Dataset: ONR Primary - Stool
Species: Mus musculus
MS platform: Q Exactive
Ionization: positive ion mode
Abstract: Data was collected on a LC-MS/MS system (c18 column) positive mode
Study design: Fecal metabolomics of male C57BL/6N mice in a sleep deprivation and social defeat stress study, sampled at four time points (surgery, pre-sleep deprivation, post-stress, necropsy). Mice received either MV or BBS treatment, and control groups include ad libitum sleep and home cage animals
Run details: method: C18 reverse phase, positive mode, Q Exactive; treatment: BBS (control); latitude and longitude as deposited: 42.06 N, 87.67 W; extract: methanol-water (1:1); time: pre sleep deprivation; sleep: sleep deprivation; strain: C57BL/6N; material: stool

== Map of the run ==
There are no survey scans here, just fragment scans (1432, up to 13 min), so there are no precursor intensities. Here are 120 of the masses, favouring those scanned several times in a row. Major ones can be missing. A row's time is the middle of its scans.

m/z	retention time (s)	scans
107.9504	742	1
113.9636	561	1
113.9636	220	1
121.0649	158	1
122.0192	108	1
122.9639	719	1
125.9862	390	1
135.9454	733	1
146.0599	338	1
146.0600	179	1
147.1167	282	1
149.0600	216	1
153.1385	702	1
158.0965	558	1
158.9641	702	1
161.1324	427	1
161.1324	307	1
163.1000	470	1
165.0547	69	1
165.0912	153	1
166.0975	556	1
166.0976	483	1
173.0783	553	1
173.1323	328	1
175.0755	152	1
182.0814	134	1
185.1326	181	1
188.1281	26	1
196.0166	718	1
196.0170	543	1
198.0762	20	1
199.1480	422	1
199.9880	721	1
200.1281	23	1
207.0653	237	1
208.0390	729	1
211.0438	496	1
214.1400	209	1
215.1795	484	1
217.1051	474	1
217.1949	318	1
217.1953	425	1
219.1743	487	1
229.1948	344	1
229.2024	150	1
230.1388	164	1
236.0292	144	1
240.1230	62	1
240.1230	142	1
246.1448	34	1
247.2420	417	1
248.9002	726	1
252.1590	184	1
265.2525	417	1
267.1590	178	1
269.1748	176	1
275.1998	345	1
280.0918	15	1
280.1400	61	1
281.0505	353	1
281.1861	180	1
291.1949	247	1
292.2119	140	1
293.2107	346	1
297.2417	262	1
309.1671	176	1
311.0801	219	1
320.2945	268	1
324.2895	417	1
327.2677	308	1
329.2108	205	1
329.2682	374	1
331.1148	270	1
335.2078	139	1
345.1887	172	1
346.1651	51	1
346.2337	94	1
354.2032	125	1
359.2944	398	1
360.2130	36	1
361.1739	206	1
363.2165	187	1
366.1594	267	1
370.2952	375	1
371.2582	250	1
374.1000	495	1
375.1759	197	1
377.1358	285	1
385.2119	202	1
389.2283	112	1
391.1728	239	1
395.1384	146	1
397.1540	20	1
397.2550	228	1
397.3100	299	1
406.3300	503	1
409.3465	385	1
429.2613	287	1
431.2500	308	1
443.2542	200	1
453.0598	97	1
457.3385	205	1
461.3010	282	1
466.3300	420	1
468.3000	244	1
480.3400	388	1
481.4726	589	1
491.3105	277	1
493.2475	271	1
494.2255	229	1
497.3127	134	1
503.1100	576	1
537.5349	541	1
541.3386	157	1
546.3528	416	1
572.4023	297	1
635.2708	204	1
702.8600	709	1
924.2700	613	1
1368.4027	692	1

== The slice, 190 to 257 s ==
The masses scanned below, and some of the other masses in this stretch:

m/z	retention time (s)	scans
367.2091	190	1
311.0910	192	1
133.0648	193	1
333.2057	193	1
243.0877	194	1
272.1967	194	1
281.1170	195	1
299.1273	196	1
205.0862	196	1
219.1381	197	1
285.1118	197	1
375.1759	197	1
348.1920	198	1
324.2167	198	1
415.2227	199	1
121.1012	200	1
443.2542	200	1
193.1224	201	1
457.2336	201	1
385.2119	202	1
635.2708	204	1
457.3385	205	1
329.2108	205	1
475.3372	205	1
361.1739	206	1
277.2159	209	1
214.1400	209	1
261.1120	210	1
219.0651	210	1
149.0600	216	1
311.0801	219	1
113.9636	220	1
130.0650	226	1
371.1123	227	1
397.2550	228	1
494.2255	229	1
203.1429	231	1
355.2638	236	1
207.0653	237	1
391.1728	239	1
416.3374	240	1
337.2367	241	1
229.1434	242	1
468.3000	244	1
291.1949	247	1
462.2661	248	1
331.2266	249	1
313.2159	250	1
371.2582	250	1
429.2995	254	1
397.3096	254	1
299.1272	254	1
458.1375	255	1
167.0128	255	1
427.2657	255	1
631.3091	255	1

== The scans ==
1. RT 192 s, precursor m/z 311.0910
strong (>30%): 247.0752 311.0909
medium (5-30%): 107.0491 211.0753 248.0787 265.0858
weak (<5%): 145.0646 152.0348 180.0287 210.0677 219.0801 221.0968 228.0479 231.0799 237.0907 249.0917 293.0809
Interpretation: Likely formula C18H14O5 ([M+H]+, ion C18H15O5+).

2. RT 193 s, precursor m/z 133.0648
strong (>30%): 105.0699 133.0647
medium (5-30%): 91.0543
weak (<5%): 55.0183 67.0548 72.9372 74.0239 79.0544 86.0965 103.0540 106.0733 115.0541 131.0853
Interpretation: The ion is C9H9O+.

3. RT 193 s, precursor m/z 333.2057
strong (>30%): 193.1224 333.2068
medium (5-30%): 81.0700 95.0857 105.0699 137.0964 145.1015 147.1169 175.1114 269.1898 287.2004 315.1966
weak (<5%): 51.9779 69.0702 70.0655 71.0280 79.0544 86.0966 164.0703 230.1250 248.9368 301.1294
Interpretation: The ion is C20H29O4+.

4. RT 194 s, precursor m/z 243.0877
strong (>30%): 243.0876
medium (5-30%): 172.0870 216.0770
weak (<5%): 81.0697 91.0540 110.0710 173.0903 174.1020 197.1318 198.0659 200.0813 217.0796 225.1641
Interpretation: Best structure, with high confidence: lumichrome, Cc1cc2nc3[nH]c(=O)[nH]c(=O)c3nc2cc1C (C12H10N4O2, [M+H]+). Class: Pteridines and derivatives.
Possible structures for C12H10N4O2 [M+H]+ (probability):
  lumichrome, Cc1cc2nc3[nH]c(=O)[nH]c(=O)c3nc2cc1C (0.93)
  not listed (0.07)

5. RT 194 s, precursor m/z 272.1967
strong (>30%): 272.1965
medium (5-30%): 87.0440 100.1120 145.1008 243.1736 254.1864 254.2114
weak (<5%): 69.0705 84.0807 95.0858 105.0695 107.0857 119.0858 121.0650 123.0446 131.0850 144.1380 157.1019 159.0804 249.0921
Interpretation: Ion formula probably C13H26N3O3+.

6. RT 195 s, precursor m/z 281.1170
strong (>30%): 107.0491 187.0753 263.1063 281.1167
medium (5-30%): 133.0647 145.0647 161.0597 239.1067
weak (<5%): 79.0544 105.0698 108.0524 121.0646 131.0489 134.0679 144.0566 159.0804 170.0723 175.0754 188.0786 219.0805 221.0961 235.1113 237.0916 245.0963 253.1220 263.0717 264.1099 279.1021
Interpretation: The ion is C18H17O3+.

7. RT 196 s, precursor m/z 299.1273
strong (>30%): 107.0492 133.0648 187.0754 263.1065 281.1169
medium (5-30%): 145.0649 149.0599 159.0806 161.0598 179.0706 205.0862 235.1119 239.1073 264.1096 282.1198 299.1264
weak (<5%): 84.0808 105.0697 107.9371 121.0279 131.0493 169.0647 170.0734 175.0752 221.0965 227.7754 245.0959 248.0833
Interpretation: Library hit: Enterolactone; C18H18O4; [M+H]+; O=C1OCC(Cc2cccc(O)c2)C1Cc1cccc(O)c1. Class: Furanoid lignans.

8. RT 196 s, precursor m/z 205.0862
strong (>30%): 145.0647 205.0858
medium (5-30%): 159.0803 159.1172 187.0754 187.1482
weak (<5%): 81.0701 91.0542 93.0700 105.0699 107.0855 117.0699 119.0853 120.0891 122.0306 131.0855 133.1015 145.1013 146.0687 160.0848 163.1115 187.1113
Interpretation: The ion is C12H13O3+.

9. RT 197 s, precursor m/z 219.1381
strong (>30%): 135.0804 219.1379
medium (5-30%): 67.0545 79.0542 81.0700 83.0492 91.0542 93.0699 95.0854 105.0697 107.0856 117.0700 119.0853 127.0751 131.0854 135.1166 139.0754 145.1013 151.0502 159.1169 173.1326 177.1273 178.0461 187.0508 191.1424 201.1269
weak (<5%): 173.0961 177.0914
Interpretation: The ion is C14H19O2+.

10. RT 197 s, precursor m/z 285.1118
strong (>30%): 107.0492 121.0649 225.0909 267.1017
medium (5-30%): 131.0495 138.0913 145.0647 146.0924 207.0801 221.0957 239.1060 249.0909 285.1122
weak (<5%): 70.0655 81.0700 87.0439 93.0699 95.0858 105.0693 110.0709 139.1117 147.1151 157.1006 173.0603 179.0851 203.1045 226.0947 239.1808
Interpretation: The ion is C17H17O4+.

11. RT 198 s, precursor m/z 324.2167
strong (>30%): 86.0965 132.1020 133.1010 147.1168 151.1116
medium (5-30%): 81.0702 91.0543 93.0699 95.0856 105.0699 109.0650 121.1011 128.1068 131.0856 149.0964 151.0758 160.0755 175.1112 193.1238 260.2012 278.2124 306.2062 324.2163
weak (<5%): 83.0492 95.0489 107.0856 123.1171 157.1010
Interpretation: C18H29NO4, seen as [M+H]+. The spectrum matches JA-L-Ile, CCC=CCC1C(=O)CCC1CC(=O)NC(C(=O)O)C(C)CC (MSI level 2). Regioisomers cannot be ruled out by MS2. Class: Carboxylic acids and derivatives.

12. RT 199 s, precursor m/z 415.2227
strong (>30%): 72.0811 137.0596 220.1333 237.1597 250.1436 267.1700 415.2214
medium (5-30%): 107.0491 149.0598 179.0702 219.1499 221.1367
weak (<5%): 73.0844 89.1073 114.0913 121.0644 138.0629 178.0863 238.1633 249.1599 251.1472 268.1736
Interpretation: Likely formula C23H30N2O5 ([M+H]+, ion C23H31N2O5+). Class: Phenols.
Possible structures for C23H30N2O5 [M+H]+ (probability):
  COc1cc(CCC(=O)NCCCCNC(=O)CCc2ccc(O)cc2)ccc1O (in silico) (0.20)
  not listed (0.80)

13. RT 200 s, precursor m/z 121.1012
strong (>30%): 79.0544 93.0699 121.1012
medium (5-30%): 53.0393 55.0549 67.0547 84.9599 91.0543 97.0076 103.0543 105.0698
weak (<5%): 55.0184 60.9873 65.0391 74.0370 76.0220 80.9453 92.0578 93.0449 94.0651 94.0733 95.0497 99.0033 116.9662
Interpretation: The ion is C9H13+.

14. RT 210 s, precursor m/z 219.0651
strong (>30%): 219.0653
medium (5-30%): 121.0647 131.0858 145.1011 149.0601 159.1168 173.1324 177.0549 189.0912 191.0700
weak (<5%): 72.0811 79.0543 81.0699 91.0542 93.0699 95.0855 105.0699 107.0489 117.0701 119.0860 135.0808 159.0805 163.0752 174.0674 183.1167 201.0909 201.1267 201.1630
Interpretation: Mass differences fit CO to 191.0700, C2H2O to 177.0549. Ion formula probably C12H11O4+. A better scan would help confirm this.
Possible structures (probability):
  4-methoxy-6,7-dihydrofuro[3,2-h]chromen-8-one, COc1cc2c(c3occc13)OC(=O)CC2 as [M+H]+ (0.09)
  Radicinin, CC=Cc1cc2c(c(=O)o1)C(=O)C(O)C(C)O2 as [M+H-H2O]+ (0.06)
  3,4,6,7-tetrahydropyrano[3,2-g]chromene-2,8-dione, O=C1CCc2cc3c(cc2O1)OC(=O)CC3 as [M+H]+ (0.04)
  2-(7-methoxy-2-oxochromen-4-yl)acetaldehyde, COc1ccc2c(CC=O)cc(=O)oc2c1 as [M+H]+ (0.03)
  4,6-dihydropyrano[3,2-g]chromene-3,7-dione, O=C1COc2cc3c(cc2C1)CC(=O)CO3 as [M+H]+ (0.03)
  not listed (0.75)

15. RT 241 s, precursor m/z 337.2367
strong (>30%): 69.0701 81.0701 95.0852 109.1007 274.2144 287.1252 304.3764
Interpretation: The ion is C20H33O4+.
Possible structures for C20H32O4 [M+H]+ (probability):
  4-hydroxy-6-(13-methyl-2-oxotetradecyl)pyran-2-one, CC(C)CCCCCCCCCCC(=O)Cc1cc(O)cc(=O)o1 (0.11)
  COC(=O)C(CC=C(C)CCC=C(C)CCC=C(C)C)C(=O)OC (0.04)
  CC(C)=CCCC(C)=CCCC1C(O)OC2OC(O)C3CCC1C23 (0.04)
  not listed (0.81)

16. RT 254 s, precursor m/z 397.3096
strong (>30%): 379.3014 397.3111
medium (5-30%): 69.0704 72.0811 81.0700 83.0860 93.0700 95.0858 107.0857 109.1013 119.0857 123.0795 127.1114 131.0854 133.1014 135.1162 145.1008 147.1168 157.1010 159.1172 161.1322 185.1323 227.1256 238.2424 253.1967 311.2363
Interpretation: The ion is C27H41O2+.
Possible structures (probability):
  Calcitetrol, C=C1C(=CC=C2CCCC3(C)C2CCC3C(C)CCC(O)C(C)(C)O)CC(O)CC1O as [M+H-2H2O]+ (0.19)
  C=C1CCC(O)(O)CC1=CC=C1CCCC2(C)C1CCC2C(C)CCC(=O)C(C)C as [M+H-H2O]+ (0.06)
  CC(C)C(=O)C=CC(C)(O)C1CCC2C3CC=C4CC(O)CCC4(C)C3CCC21C as [M+H-H2O]+ (0.06)
  CC(C)C(=O)C=CC(C)C1CCC2C3C(O)C=C4CC(O)CCC4(C)C3CCC12C as [M+H-H2O]+ (0.06)
  C=C1CCC(O)CC1=CC=C1CCCC2(C)C1CCC2C(C)C=CC(=O)C(C)C as [M+H]+ (0.04)
  not listed (0.59)

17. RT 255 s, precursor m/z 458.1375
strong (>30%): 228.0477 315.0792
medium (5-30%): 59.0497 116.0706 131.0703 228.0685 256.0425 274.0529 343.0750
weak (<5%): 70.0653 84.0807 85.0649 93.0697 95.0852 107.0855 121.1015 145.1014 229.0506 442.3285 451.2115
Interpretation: Small ions: 131.0703 C6H11O3+, 116.0706 C5H10NO2+, 59.0497 C3H7O+. Candidate ion formulas, none certain: C22H24N3O6S+ 0.60. The first would be C22H23N3O6S as [M+H]+.

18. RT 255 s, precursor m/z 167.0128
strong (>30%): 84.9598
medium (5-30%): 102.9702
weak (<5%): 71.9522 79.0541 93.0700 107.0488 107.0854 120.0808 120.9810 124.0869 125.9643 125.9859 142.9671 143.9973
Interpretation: Likely calcium adduct ion: CaC5H7N2O2+.

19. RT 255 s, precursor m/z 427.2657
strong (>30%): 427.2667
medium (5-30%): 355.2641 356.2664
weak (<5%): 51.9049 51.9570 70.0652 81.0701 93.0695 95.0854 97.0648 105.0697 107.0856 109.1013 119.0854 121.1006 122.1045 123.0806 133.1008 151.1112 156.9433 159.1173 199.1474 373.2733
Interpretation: Small ions: 133.1008 C10H13+, 121.1006 C9H13+, 119.0854 C9H11+, 109.1013 C8H13+, 107.0856 C8H11+.

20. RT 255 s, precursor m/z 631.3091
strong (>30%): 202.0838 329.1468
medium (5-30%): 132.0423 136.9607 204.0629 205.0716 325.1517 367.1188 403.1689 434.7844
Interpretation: Ion formula probably C33H44N4NaO7+.
Possible structures for C33H44N4O7 [M+Na]+ (probability):
  CCC1=C(C)C(Cc2[nH]c(Cc3[nH]c(CC4NC(=O)C(C)=C4CCO)c(C)c3CCC(=O)O)c(CCC(=O)O)c2C)NC1=O (0.25)
  not listed (0.75)

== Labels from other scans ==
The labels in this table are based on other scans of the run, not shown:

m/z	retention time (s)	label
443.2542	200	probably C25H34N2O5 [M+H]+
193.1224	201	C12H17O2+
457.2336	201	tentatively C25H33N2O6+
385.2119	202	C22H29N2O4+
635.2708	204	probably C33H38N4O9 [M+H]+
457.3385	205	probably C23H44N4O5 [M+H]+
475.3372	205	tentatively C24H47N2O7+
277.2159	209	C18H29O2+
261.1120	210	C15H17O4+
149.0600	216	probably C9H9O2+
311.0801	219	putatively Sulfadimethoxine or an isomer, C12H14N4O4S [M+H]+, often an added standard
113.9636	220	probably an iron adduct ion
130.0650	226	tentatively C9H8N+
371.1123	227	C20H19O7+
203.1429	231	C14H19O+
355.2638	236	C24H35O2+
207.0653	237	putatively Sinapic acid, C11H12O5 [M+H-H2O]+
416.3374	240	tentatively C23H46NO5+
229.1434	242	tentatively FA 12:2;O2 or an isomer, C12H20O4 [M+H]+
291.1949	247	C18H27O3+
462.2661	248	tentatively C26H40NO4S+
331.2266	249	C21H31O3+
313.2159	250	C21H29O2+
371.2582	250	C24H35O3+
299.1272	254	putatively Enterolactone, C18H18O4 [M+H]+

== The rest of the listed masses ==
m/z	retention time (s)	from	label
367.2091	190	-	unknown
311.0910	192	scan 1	probably C18H14O5 [M+H]+
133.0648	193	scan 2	C9H9O+
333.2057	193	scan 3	C20H29O4+
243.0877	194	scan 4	lumichrome, C12H10N4O2 [M+H]+
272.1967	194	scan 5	tentatively C13H26N3O3+
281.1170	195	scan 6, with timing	probably [M+H-H2O]+ of the molecule that gives 299.1273 (putatively Enterolactone)
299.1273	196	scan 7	putatively Enterolactone, C18H18O4 [M+H]+
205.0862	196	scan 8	C12H13O3+
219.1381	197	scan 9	C14H19O2+
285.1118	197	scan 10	C17H17O4+
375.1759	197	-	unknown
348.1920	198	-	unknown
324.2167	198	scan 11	putatively JA-L-Ile or an isomer, C18H29NO4 [M+H]+
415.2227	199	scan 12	probably C23H30N2O5 [M+H]+
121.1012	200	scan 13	C9H13+
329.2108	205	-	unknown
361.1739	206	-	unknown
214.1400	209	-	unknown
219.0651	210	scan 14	tentatively C12H11O4+
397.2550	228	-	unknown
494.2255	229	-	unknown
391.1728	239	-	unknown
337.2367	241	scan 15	C20H33O4+
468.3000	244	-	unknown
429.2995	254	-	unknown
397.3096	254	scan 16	C27H41O2+
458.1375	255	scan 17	unknown
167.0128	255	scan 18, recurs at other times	probably a calcium adduct ion (perhaps background, or a peak's tail)
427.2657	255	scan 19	unknown
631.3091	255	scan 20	tentatively C33H44N4NaO7+

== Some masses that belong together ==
- At 196 s, 2 masses probably come from one molecule, putatively Enterolactone (C18H18O4): 299.1273 [M+H]+ and 281.1170 [M+H-H2O]+.